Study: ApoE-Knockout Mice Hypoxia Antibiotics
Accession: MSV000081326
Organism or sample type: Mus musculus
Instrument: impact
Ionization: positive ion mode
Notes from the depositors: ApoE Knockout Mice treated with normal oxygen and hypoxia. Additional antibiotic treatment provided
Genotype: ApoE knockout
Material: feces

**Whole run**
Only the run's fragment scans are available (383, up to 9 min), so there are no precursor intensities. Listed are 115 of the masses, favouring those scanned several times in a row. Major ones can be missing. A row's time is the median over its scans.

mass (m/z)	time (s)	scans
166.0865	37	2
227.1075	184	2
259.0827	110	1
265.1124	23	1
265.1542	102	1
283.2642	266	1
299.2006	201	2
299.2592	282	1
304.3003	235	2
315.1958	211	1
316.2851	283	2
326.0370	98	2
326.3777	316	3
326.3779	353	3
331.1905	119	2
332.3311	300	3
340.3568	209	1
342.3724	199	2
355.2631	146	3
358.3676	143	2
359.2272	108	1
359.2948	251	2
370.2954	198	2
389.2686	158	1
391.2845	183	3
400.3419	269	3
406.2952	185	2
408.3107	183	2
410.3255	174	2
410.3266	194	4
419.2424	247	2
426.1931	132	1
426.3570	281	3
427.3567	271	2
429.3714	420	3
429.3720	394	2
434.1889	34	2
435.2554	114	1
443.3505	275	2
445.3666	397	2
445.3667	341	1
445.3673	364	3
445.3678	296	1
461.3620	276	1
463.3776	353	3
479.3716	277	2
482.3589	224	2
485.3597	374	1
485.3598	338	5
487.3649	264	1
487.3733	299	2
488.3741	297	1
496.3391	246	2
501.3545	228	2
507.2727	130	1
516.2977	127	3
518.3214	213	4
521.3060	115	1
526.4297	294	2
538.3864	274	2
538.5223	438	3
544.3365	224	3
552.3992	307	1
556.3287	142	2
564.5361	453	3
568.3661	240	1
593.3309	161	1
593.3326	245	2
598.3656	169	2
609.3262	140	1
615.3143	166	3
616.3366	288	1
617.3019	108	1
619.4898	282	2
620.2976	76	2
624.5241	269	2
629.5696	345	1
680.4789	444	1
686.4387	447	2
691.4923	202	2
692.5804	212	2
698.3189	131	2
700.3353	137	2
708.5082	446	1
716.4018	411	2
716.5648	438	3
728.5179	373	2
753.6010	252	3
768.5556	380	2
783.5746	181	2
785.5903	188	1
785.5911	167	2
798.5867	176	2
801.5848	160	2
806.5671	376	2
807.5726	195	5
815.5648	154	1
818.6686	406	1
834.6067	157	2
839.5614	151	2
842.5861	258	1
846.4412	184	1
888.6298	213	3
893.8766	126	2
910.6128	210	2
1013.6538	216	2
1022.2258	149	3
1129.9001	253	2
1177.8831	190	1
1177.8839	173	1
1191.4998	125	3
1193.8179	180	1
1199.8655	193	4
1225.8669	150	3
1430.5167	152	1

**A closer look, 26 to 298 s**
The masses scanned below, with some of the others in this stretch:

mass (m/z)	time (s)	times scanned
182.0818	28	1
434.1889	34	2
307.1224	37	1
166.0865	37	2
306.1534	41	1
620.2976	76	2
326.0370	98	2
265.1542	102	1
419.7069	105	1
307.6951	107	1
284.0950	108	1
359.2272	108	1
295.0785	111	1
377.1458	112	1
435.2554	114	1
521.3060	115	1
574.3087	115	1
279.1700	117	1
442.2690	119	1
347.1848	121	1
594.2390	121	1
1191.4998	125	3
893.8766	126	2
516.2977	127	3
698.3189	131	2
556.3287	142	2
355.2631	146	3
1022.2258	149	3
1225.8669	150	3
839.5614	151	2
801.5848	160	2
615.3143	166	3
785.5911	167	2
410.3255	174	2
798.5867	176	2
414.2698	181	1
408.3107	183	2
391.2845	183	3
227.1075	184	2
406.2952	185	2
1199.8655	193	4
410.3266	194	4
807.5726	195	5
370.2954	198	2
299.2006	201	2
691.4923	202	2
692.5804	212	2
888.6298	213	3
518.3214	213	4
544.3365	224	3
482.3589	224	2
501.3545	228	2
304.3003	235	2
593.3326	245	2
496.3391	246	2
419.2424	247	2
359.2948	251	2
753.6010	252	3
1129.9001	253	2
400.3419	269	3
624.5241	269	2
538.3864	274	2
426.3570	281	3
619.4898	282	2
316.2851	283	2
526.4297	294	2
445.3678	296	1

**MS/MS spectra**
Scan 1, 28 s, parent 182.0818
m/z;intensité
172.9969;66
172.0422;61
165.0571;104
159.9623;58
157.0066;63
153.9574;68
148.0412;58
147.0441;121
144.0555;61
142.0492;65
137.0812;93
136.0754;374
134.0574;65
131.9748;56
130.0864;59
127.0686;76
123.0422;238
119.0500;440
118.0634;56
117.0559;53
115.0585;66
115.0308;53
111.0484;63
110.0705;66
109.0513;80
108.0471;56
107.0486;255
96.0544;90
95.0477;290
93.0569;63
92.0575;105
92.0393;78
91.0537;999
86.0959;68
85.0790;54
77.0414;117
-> [M+H]+ of C9H11NO3, probably Tyrosine, NC(Cc1ccc(O)cc1)C(=O)O. This scan alone may not settle the call. Estimated probability 0.85.
Candidates for C9H11NO3 [M+H]+, with the chance of each:
Tyrosine, NC(Cc1ccc(O)cc1)C(=O)O 0.85
not listed 0.15
Peaks:
m/z 147.0441 C9H7O2+ (loss of H2O + NH3)
m/z 142.0492 C6H8NO3+ (loss of C3H4)
m/z 136.0754 C8H10NO+ tyrosine immonium
m/z 119.0500 C8H7O+ (loss of CH5NO2)
m/z 117.0559 C5H9O3+ (loss of C4H3N)
m/z 107.0486 C7H7O+ hydroxybenzyl
m/z 91.0537 C7H7+ benzyl/tropylium

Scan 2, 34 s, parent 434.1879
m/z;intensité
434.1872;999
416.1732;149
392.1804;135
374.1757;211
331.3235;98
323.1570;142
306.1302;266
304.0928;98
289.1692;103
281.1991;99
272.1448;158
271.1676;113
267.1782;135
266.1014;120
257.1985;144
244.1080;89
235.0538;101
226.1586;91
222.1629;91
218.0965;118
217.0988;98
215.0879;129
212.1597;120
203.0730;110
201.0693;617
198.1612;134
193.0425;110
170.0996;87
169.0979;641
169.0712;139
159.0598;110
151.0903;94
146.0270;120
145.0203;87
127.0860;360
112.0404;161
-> Ion C17H32N5O4S2+, likely [M+H]+ of C17H31N5O4S2; structure open. This scan alone may not settle the call. Estimated probability 0.77.
Peaks:
m/z 434.1872 precursor
m/z 392.1804 C15H30N5O3S2+ (loss of C2H2O)
m/z 304.0928 C15H18N3S2+
m/z 289.1692 C12H25N4O2S+
m/z 271.1676 C13H23N2O4+
m/z 257.1985 C12H25N4O2+
m/z 244.1080 C5H18N5O4S+
m/z 235.0538 C11H11N2O2S+
m/z 222.1629 C9H24N3OS+
m/z 217.0988 C12H13N2O2+
m/z 215.0879 C14H15S+
m/z 198.1612 C10H20N3O+
m/z 193.0425 C9H9N2OS+
m/z 169.0979 C8H13N2O2+
m/z 169.0712 C6H9N4O2+
m/z 159.0598 C6H11N2OS+
m/z 151.0903 C5H15N2OS+
m/z 146.0270 C5H8NO2S+
m/z 127.0860 C6H11N2O+
m/z 112.0404 C5H6NO2+

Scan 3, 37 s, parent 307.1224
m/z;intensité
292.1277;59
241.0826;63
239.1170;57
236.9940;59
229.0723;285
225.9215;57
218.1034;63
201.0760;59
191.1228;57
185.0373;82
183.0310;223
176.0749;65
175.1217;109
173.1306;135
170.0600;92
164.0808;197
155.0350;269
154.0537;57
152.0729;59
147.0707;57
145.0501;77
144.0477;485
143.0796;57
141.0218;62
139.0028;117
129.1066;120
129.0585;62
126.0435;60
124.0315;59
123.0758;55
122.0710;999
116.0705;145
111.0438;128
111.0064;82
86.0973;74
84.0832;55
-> Ion formula probably C14H19N4O2S+. Estimated probability 0.52.
Candidates for C14H19N4O2S [M]+, with the chance of each:
CC(=O)OCCc1sc[n+](Cc2cnc(C)nc2N)c1C 0.07
CC(=O)Nc1ccc(C[n+]2csc(CCO)c2C)c(N)n1 0.04
not listed 0.89
Peaks:
m/z 229.0723 C11H9N4O2+
m/z 201.0760 C10H9N4O+
m/z 185.0373 C7H9N2O2S+
m/z 176.0749 C7H14NO2S+
m/z 170.0600 C11H8NO+
m/z 164.0808 C8H10N3O+
m/z 147.0707 C4H11N4S+
m/z 144.0477 C6H10NOS+
m/z 141.0218 C4H5N4S+
m/z 122.0710 C6H8N3+
m/z 116.0705 C5H10NO2+
m/z 111.0438 C6H7O2+
m/z 86.0973 C5H12N+

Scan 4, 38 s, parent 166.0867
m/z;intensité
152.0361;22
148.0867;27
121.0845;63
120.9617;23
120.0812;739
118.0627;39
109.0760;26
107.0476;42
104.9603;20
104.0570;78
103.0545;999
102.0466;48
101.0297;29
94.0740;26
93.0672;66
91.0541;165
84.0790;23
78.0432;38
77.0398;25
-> [M+H]+ of C9H11NO2, probably Phenylalanine, NC(Cc1ccccc1)C(=O)O. This scan alone may not settle the call. Estimated probability 0.90.
Candidates for C9H11NO2 [M+H]+, with the chance of each:
Phenylalanine, NC(Cc1ccccc1)C(=O)O 0.90
not listed 0.10
Peaks:
m/z 120.0812 C8H10N+ phenylalanine immonium
m/z 103.0545 C8H7+ (loss of CH5NO2)
m/z 91.0541 C7H7+ benzyl/tropylium

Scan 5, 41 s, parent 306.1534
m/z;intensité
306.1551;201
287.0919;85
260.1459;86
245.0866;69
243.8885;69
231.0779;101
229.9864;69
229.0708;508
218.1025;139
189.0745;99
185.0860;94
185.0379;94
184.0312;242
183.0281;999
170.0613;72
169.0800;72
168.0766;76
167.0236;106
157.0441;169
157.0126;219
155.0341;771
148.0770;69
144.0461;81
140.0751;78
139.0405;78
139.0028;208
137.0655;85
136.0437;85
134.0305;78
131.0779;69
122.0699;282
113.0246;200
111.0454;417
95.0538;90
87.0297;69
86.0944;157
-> Ion formula probably C13H24NO7+. Estimated probability 0.52.
Peaks:
m/z 306.1551 precursor
m/z 229.0708 C10H13O6+
m/z 218.1025 C9H16NO5+ (loss of C4H8O2)
m/z 189.0745 C8H13O5+
m/z 157.0126 C6H5O5+
m/z 155.0341 C7H7O4+
m/z 148.0770 C9H10NO+
m/z 139.0405 C7H7O3+
m/z 113.0246 C5H5O3+
m/z 111.0454 C6H7O2+

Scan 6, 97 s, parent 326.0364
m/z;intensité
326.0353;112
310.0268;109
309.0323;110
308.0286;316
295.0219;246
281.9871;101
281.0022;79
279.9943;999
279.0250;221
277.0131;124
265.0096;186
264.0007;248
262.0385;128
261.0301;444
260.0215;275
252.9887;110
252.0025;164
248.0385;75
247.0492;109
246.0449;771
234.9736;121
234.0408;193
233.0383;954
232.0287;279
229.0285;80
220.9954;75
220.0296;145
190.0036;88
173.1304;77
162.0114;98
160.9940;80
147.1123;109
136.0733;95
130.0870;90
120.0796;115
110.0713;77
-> [M+H]+ of C11H11N5O3S2, probably Urothion, CSc1c(C(O)CO)sc2nc3nc(N)[nH]c(=O)c3nc12. Estimated probability 0.76.
Candidates for C11H11N5O3S2 [M+H]+, with the chance of each:
Urothion, CSc1c(C(O)CO)sc2nc3nc(N)[nH]c(=O)c3nc12 0.76
not listed 0.24
Peaks:
m/z 326.0353 precursor
m/z 308.0286 C11H10N5O2S2+ (loss of H2O)
m/z 279.9943 C9H6N5O2S2+ (loss of C2H6O)
m/z 264.0007 C9H6N5OS2+ (piece *c1sc2nc3nc(N)[nH]c(=O)c3nc2c1SC)
m/z 262.0385 C10H8N5O2S+ (loss of CH4OS)
m/z 246.0449 C10H8N5OS+ (loss of CH4O2S)
m/z 232.0287 C9H6N5OS+ (loss of C2H6O2S)
m/z 220.9954 C8H5N4S2+
m/z 220.0296 C8H6N5OS+
m/z 162.0114 C7H4N3S+
m/z 110.0713 C5H8N3+

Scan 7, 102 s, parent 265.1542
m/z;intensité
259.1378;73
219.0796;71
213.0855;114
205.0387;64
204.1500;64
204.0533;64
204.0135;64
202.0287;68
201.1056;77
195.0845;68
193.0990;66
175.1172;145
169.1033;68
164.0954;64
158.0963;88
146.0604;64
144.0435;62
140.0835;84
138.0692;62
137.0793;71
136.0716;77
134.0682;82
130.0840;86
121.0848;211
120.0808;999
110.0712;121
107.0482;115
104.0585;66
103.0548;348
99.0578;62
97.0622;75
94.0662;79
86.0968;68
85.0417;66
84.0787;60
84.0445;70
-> [M+H]+ of C14H20N2O3; a weak lead is Phenylalanylvaline, CC(C)C(NC(=O)C(N)Cc1ccccc1)C(=O)O or something close to it. Estimated probability 0.56.
Candidates for C14H20N2O3 [M+H]+, with the chance of each:
Phenylalanylvaline, CC(C)C(NC(=O)C(N)Cc1ccccc1)C(=O)O 0.10
not listed 0.90
Peaks:
m/z 193.0990 C10H13N2O2+ (loss of C4H8O)
m/z 158.0963 C11H12N+
m/z 146.0604 C9H8NO+
m/z 144.0435 C9H6NO+
m/z 120.0808 C8H10N+
m/z 107.0482 C7H7O+
m/z 103.0548 C8H7+
m/z 94.0662 C6H8N+
m/z 86.0968 C5H12N+
m/z 84.0445 C4H6NO+

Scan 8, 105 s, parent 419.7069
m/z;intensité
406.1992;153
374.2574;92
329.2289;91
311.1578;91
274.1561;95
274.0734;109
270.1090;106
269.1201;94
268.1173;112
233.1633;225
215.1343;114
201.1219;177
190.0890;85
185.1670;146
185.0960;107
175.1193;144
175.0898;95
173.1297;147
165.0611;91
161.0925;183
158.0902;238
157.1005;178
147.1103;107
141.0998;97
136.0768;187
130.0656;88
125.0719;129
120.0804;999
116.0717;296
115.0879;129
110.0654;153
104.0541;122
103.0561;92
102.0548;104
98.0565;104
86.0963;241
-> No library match. No formula scored well. Low-mass fragments fit 136.0768 C8H10NO+, 130.0656 C9H8N+, 116.0717 C5H10NO2+, 115.0879 C5H11N2O+, 102.0548 C4H8NO2+, 86.0963 C5H12N+. Commonly read as 136.0768 (tyrosine immonium), 86.0963 (leucine or isoleucine immonium), though other structures fit.

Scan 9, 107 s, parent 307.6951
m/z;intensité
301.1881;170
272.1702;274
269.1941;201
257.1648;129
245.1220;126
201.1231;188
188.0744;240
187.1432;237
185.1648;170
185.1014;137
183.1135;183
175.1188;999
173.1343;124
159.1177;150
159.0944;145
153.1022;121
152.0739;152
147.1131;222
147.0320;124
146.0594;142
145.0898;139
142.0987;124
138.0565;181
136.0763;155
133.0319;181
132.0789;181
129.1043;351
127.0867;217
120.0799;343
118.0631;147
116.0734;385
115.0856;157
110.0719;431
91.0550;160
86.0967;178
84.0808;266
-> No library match. No formula scored well. Low-mass fragments fit 91.0550 C7H7+, 86.0967 C5H12N+, 84.0808 C5H10N+. Commonly read as 91.0550 (benzyl or tropylium), 86.0967 (leucine or isoleucine immonium), 84.0808 (lysine or pipecolate immonium), though other structures fit.

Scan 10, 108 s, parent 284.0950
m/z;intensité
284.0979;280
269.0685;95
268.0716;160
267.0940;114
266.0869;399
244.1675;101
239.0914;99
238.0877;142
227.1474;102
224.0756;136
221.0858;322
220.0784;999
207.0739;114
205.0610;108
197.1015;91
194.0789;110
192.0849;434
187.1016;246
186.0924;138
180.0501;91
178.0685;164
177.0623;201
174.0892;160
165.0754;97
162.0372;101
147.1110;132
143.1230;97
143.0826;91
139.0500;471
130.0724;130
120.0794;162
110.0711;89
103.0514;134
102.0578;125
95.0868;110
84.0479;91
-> Ion C13H18NO4S+, likely [M+H]+ of C13H17NO4S; structure open. This scan alone may not settle the call. Estimated probability 0.85.
Peaks:
m/z 284.0979 precursor
m/z 266.0869 C13H16NO3S+ (loss of H2O)
m/z 224.0756 C11H14NO2S+ (loss of C2H4O2)
m/z 220.0784 C12H14NOS+ (loss of CH2O2 + H2O)
m/z 197.1015 C11H17OS+ (loss of C2HNO3)
m/z 192.0849 C11H14NS+ (loss of C2H4O4)
m/z 186.0924 C12H12NO+
m/z 178.0685 C10H12NS+
m/z 162.0372 C9H8NS+
m/z 95.0868 C7H11+

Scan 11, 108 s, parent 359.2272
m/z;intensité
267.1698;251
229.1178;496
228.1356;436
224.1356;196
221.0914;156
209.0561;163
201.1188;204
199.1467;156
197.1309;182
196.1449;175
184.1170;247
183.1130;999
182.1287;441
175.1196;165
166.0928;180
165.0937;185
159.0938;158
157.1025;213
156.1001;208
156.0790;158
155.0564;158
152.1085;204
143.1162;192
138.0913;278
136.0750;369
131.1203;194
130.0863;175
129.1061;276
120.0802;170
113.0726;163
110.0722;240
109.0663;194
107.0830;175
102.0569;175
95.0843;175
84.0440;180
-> Ion C16H31N4O5+, likely [M+H]+ of C16H30N4O5; structure open. This scan alone may not settle the call. Estimated probability 0.92.
Candidates for C16H30N4O5 [M+H]+, with the chance of each:
Ile-Gln-Val, CCC(C)C(N)C(=O)NC(CCC(N)=O)C(=O)NC(C(=O)O)C(C)C 0.17
Leu-Gln-Val, CC(C)CC(N)C(=O)NC(CCC(N)=O)C(=O)NC(C(=O)O)C(C)C 0.08
not listed 0.75
Peaks:
m/z 267.1698 C14H23N2O3+ (loss of C2H8N2O2)
m/z 229.1178 C10H17N2O4+
m/z 228.1356 C10H18N3O3+
m/z 196.1449 C10H18N3O+
m/z 183.1130 C9H15N2O2+
m/z 182.1287 C9H16N3O+
m/z 175.1196 C6H15N4O2+
m/z 157.1025 C12H13+
m/z 155.0564 C5H7N4O2+
m/z 152.1085 C9H14NO+
m/z 138.0913 C8H12NO+
m/z 136.0750 C8H10NO+
m/z 130.0863 C6H12NO2+
m/z 120.0802 C8H10N+
m/z 110.0722 C5H8N3+
m/z 109.0663 C7H9O+
m/z 107.0830 C3H11N2O2+
m/z 84.0440 C4H6NO+

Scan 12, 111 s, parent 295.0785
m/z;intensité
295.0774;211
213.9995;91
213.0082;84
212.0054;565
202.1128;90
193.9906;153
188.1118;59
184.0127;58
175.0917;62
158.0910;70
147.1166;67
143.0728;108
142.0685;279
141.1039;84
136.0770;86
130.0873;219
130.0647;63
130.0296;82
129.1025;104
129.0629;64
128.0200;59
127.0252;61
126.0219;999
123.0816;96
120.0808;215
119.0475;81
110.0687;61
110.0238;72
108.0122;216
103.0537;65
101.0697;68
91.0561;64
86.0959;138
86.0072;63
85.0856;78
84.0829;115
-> Ion C10H19N2O4S2+, likely [M+H]+ of C10H18N2O4S2; structure open. Estimated probability 0.75.
Candidates for C10H18N2O4S2 [M+H]+, with the chance of each:
CCC(C)C1=NC(C(=O)NCCS(=O)(=O)O)CS1 0.48
not listed 0.52
Peaks:
m/z 295.0774 precursor
m/z 213.9995 C8H8NO2S2+
m/z 212.0054 C5H10NO4S2+ (loss of C5H9N)
m/z 188.1118 C9H18NOS+
m/z 175.0917 C7H15N2OS+
m/z 142.0685 C7H12NS+
m/z 136.0770 C8H10NO+
m/z 130.0873 C6H12NO2+
m/z 130.0647 C9H8N+
m/z 129.1025 C6H13N2O+
m/z 126.0219 C2H8NO3S+
m/z 123.0816 C8H11O+
m/z 120.0808 C8H10N+
m/z 110.0238 C5H4NO2+
m/z 108.0122 C2H6NO2S+
m/z 103.0537 C8H7+
m/z 86.0959 C5H12N+
m/z 86.0072 C3H4NS+

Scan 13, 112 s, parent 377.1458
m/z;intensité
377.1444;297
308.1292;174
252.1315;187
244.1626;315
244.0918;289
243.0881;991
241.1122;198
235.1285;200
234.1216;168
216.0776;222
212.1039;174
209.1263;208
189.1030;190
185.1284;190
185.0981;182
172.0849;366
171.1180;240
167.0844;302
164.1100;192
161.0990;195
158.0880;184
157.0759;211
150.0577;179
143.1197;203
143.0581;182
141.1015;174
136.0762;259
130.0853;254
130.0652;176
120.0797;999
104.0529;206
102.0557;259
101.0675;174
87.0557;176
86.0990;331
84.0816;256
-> Tentatively Riboflavin, Cc1cc2nc3c(=O)[nH]c(=O)nc-3n(CC(O)C(O)C(O)CO)c2cc1C (C17H20N4O6, [M+H]+). Estimated probability 0.58.
Candidates for C17H20N4O6 [M+H]+, with the chance of each:
Riboflavin, Cc1cc2nc3c(=O)[nH]c(=O)nc-3n(CC(O)C(O)C(O)CO)c2cc1C 0.58
not listed 0.42
Peaks:
m/z 377.1444 precursor
m/z 216.0776 C11H10N3O2+
m/z 212.1039 C9H14N3O3+
m/z 189.1030 C11H13N2O+
m/z 185.1284 C9H17N2O2+
m/z 171.1180 C13H15+
m/z 167.0844 C13H11+
m/z 157.0759 C10H9N2+
m/z 141.1015 C7H13N2O+
m/z 136.0762 C8H10NO+
m/z 130.0652 C9H8N+
m/z 120.0797 C8H10N+
m/z 102.0557 C4H8NO2+
m/z 87.0557 C3H7N2O+
m/z 84.0816 C5H10N+

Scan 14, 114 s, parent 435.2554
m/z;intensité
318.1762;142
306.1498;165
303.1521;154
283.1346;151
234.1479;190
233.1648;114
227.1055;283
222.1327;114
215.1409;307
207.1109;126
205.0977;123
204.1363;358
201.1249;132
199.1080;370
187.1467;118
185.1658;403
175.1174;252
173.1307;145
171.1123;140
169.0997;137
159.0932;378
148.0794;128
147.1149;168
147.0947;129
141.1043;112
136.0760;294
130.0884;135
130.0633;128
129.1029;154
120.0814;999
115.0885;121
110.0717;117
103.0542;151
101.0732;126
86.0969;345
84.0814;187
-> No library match. No formula scored well. Low-mass fragments fit 120.0814 C8H10N+, 103.0542 C8H7+, 86.0969 C5H12N+, 84.0814 C5H10N+. Commonly read as 120.0814 (phenylalanine immonium), 86.0969 (leucine or isoleucine immonium), 84.0814 (lysine or pipecolate immonium), though other structures fit.

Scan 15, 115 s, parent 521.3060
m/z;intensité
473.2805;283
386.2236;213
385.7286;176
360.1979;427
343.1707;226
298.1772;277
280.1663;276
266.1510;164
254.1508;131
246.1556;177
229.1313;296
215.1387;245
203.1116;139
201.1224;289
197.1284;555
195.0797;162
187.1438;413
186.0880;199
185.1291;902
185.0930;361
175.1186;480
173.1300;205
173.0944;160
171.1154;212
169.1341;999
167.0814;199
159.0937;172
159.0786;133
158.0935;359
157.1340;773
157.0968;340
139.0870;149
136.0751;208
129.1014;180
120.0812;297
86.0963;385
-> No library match. No formula scored well. Low-mass fragments fit 120.0812 C8H10N+, 86.0963 C5H12N+. Commonly read as 120.0812 (phenylalanine immonium), 86.0963 (leucine or isoleucine immonium), though other structures fit.

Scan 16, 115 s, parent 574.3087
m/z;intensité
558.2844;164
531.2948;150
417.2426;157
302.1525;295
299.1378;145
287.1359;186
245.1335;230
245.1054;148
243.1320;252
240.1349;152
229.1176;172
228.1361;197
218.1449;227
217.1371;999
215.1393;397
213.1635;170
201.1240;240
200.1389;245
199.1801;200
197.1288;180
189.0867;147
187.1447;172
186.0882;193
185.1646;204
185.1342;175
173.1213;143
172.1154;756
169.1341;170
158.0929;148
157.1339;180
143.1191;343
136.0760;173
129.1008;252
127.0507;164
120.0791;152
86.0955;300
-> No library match. No formula scored well. Low-mass fragments fit 143.1191 C7H15N2O+, 86.0955 C5H12N+. Commonly read as 86.0955 (leucine or isoleucine immonium), though other structures fit.

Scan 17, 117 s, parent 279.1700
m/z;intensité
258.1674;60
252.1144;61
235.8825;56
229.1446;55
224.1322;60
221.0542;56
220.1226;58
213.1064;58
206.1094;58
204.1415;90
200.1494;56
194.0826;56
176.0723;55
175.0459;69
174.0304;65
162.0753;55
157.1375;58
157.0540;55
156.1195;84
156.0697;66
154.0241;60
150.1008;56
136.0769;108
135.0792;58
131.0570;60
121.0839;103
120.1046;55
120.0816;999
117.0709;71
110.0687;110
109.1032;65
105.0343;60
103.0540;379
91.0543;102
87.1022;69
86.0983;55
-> Ion C15H23N2O3+, likely [M+H]+ of C15H22N2O3; structure open. Estimated probability 0.89.
Peaks:
m/z 194.0826 C10H12NO3+ (loss of C5H11N)
m/z 176.0723 C10H10NO2+
m/z 136.0769 C8H10NO+
m/z 120.0816 C8H10N+
m/z 117.0709 C9H9+
m/z 105.0343 C7H5O+
m/z 103.0540 C8H7+
m/z 91.0543 C7H7+

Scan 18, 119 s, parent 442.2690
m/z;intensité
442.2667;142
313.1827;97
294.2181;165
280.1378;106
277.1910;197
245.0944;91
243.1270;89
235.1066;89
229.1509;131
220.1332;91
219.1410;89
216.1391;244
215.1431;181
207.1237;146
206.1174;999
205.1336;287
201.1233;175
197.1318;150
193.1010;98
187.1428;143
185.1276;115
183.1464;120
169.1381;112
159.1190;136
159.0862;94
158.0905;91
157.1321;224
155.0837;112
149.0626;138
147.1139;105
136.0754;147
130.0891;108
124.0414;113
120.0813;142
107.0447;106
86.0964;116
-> Ion C25H36N3O4+, likely [M+H]+ of C25H35N3O4; structure open. This scan alone may not settle the call. Estimated probability 0.78.
Candidates for C25H35N3O4 [M+H]+, with the chance of each:
NCCCCN(CCCNC(=O)CCc1ccc(O)cc1)C(=O)CCc1ccc(O)cc1 (in silico) 0.11
O=C(CCc1ccc(O)cc1)NCCCCNCCCNC(=O)CCc1ccc(O)cc1 (in silico) 0.04
not listed 0.85
Peaks:
m/z 442.2667 precursor
m/z 294.2181 C16H28N3O2+
m/z 277.1910 C16H25N2O2+
m/z 245.0944 C13H13N2O3+
m/z 235.1066 C12H15N2O3+
m/z 220.1332 C13H18NO2+
m/z 216.1391 C14H18NO+
m/z 215.1431 C15H19O+
m/z 206.1174 C12H16NO2+
m/z 205.1336 C12H17N2O+
m/z 201.1233 C9H17N2O3+
m/z 197.1318 C15H17+
m/z 193.1010 C15H13+
m/z 187.1428 C9H19N2O2+
m/z 185.1276 C9H17N2O2+
m/z 147.1139 C6H15N2O2+
m/z 136.0754 C8H10NO+
m/z 120.0813 C8H10N+
m/z 107.0447 C2H7N2O3+
m/z 86.0964 C5H12N+

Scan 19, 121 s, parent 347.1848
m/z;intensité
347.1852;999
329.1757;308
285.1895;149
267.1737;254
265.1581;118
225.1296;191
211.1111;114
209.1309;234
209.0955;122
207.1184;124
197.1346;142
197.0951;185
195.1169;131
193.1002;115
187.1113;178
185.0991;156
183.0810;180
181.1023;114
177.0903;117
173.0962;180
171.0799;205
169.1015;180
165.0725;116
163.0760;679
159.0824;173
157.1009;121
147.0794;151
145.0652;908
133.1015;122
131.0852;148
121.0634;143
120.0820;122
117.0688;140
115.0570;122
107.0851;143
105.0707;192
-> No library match. No formula scored well. Losses from the precursor: H2O to 329.1757. Low-mass fragments fit 169.1015 C13H13+, 133.1015 C10H13+, 120.0820 C8H10N+, 105.0707 C8H9+.

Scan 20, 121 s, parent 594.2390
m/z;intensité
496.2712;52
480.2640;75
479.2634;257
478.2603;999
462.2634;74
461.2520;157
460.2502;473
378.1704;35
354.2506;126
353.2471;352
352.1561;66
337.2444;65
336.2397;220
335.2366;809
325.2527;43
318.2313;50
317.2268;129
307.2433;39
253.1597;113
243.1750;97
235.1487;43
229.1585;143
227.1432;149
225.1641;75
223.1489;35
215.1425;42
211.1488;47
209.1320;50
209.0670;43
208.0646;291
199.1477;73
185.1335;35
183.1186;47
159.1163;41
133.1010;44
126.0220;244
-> Ion C26H44NO10S2+, likely [M+H]+ of C26H43NO10S2; structure open. Estimated probability 0.86. Class: Steroids and steroid derivatives.
Candidates for C26H43NO10S2 [M+H]+, with the chance of each:
CC(CCC(=O)NCCS(=O)(=O)O)C1CCC2C3C(=O)CC4CC(OS(=O)(=O)O)CCC4(C)C3CC(O)C12C (in silico) 0.04
CC(CCC(=O)NCCS(=O)(=O)O)C1CCC2C3C(OS(=O)(=O)O)CC4CC(=O)CCC4(C)C3CC(O)C12C (in silico) 0.03
CC(CCC(=O)NCCS(=O)(=O)O)C1CCC2C3C(O)CC4CC(=O)CCC4(C)C3CC(OS(=O)(=O)O)C12C (in silico) 0.03
not listed 0.90
Peaks:
m/z 496.2712 C26H42NO6S+ (loss of H2O4S)
m/z 353.2471 C24H33O2+
m/z 335.2366 C24H31O+
m/z 325.2527 C23H33O+
m/z 317.2268 C24H29+
m/z 253.1597 C18H21O+
m/z 243.1750 C17H23O+
m/z 235.1487 C18H19+
m/z 229.1585 C16H21O+
m/z 227.1432 C16H19O+
m/z 225.1641 C17H21+
m/z 215.1425 C15H19O+
m/z 211.1488 C16H19+
m/z 209.1320 C16H17+
m/z 208.0646 C7H14NO4S+
m/z 199.1477 C15H19+
m/z 183.1186 C14H15+
m/z 159.1163 C12H15+
m/z 133.1010 C10H13+
m/z 126.0220 C2H8NO3S+

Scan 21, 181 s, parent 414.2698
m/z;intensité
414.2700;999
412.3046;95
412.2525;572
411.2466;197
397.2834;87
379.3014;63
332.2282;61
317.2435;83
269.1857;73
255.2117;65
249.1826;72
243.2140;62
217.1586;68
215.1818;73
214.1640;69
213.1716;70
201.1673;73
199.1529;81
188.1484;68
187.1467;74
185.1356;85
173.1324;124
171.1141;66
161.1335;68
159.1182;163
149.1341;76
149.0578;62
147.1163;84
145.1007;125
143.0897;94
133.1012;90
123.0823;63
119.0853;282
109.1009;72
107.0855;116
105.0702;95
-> Ion formula probably C24H38NaO4+. The selected precursor is its M+1 isotope peak.

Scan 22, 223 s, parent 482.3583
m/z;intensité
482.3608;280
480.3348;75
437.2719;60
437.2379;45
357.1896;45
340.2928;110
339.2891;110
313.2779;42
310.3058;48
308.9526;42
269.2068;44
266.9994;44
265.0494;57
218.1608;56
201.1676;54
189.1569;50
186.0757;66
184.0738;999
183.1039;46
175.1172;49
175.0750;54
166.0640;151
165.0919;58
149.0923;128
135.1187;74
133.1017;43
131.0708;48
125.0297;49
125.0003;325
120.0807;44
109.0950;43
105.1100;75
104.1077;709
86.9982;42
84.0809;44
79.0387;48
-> Probably LPC O-16:0, C24H52NO6P, as [M+H]+. This scan alone may not settle the call. Estimated probability 0.70.
Peaks:
m/z 482.3608 precursor
m/z 339.2891 C21H39O3+
m/z 184.0738 C5H15NO4P+
m/z 175.0750 C11H11O2+
m/z 165.0919 C10H13O2+
m/z 133.1017 C10H13+
m/z 131.0708 C6H11O3+
m/z 125.0003 C2H6O4P+
m/z 120.0807 C8H10N+
m/z 104.1077 C5H14NO+
m/z 84.0809 C5H10N+
m/z 79.0387 C2H7O3+

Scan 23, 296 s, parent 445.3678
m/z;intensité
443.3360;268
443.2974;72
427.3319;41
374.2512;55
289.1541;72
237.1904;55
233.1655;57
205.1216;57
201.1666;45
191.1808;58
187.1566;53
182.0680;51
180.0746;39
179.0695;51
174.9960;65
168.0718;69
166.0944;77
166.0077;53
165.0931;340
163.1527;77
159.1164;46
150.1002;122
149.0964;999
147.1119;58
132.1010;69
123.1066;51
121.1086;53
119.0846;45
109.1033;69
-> Ion formula probably C29H49O3+. Estimated probability 0.79.
Peaks:
m/z 205.1216 C13H17O2+
m/z 191.1808 C14H23+
m/z 179.0695 C10H11O3+
m/z 159.1164 C12H15+
m/z 149.0964 C10H13O+
m/z 119.0846 C9H11+

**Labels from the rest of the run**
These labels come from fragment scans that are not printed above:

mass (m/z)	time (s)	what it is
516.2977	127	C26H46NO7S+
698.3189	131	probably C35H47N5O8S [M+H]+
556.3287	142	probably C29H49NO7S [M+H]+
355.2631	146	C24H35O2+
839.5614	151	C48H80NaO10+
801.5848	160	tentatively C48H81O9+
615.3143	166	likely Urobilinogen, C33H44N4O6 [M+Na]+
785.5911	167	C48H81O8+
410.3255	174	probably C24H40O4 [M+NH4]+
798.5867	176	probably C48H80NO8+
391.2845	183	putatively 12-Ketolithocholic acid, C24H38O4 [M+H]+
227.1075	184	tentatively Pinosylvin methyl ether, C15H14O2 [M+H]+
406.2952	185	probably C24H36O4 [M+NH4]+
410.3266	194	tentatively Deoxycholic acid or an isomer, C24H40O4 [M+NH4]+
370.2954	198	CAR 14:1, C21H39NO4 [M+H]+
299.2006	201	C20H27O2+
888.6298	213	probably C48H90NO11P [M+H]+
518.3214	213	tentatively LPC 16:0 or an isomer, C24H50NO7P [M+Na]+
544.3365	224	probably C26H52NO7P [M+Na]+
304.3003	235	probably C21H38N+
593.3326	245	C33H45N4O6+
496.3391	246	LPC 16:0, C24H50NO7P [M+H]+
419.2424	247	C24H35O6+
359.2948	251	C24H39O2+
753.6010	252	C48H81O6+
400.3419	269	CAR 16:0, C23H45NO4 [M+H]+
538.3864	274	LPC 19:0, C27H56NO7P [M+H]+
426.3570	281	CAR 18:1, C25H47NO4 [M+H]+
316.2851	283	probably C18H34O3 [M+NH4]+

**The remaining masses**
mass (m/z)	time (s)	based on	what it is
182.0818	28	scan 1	likely Tyrosine, C9H11NO3 [M+H]+
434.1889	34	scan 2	probably C17H31N5O4S2 [M+H]+
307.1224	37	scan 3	tentatively C14H19N4O2S+
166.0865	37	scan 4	likely Phenylalanine, C9H11NO2 [M+H]+
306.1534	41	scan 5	tentatively C13H24NO7+
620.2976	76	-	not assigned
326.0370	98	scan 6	likely Urothion, C11H11N5O3S2 [M+H]+
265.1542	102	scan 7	tentatively Phenylalanylvaline or an isomer, C14H20N2O3 [M+H]+
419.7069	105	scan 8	not assigned
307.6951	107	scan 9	not assigned
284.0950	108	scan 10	probably C13H17NO4S [M+H]+
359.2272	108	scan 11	probably C16H30N4O5 [M+H]+
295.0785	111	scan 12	probably C10H18N2O4S2 [M+H]+
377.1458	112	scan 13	tentatively Riboflavin, C17H20N4O6 [M+H]+
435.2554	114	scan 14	not assigned
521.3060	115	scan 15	not assigned
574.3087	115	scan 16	not assigned
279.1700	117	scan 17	probably C15H22N2O3 [M+H]+
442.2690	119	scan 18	probably C25H35N3O4 [M+H]+
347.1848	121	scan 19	not assigned
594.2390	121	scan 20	probably C26H43NO10S2 [M+H]+
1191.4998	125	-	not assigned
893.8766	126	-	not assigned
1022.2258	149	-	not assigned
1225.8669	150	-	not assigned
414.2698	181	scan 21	perhaps an isotope peak of C24H38NaO4+
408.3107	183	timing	probably [M+NH4]+ of the molecule that gives 391.2845 (putatively 12-Ketolithocholic acid)
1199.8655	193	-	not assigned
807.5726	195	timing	probably [2M+Na]+ of the molecule that gives 410.3266 (tentatively Deoxycholic acid or an isomer)
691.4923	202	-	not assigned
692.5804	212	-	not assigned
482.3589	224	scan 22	likely LPC O-16:0, C24H52NO6P [M+H]+
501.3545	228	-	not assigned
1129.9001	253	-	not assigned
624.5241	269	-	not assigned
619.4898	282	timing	probably [2M+Na]+ of the molecule that gives 316.2851 (C18H34O3)
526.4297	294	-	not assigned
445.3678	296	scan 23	tentatively C29H49O3+

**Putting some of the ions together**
- At 183 s, 2 masses probably come from one molecule, putatively 12-Ketolithocholic acid (C24H38O4): 391.2845 [M+H]+ and 408.3107 [M+NH4]+.
- At 194 s, 2 masses probably come from one molecule, tentatively Deoxycholic acid or an isomer (C24H40O4): 410.3266 [M+NH4]+ and 807.5726 [2M+Na]+.
- At 283 s, 2 masses probably come from one molecule, C18H34O3: 316.2851 [M+NH4]+ and 619.4898 [2M+Na]+.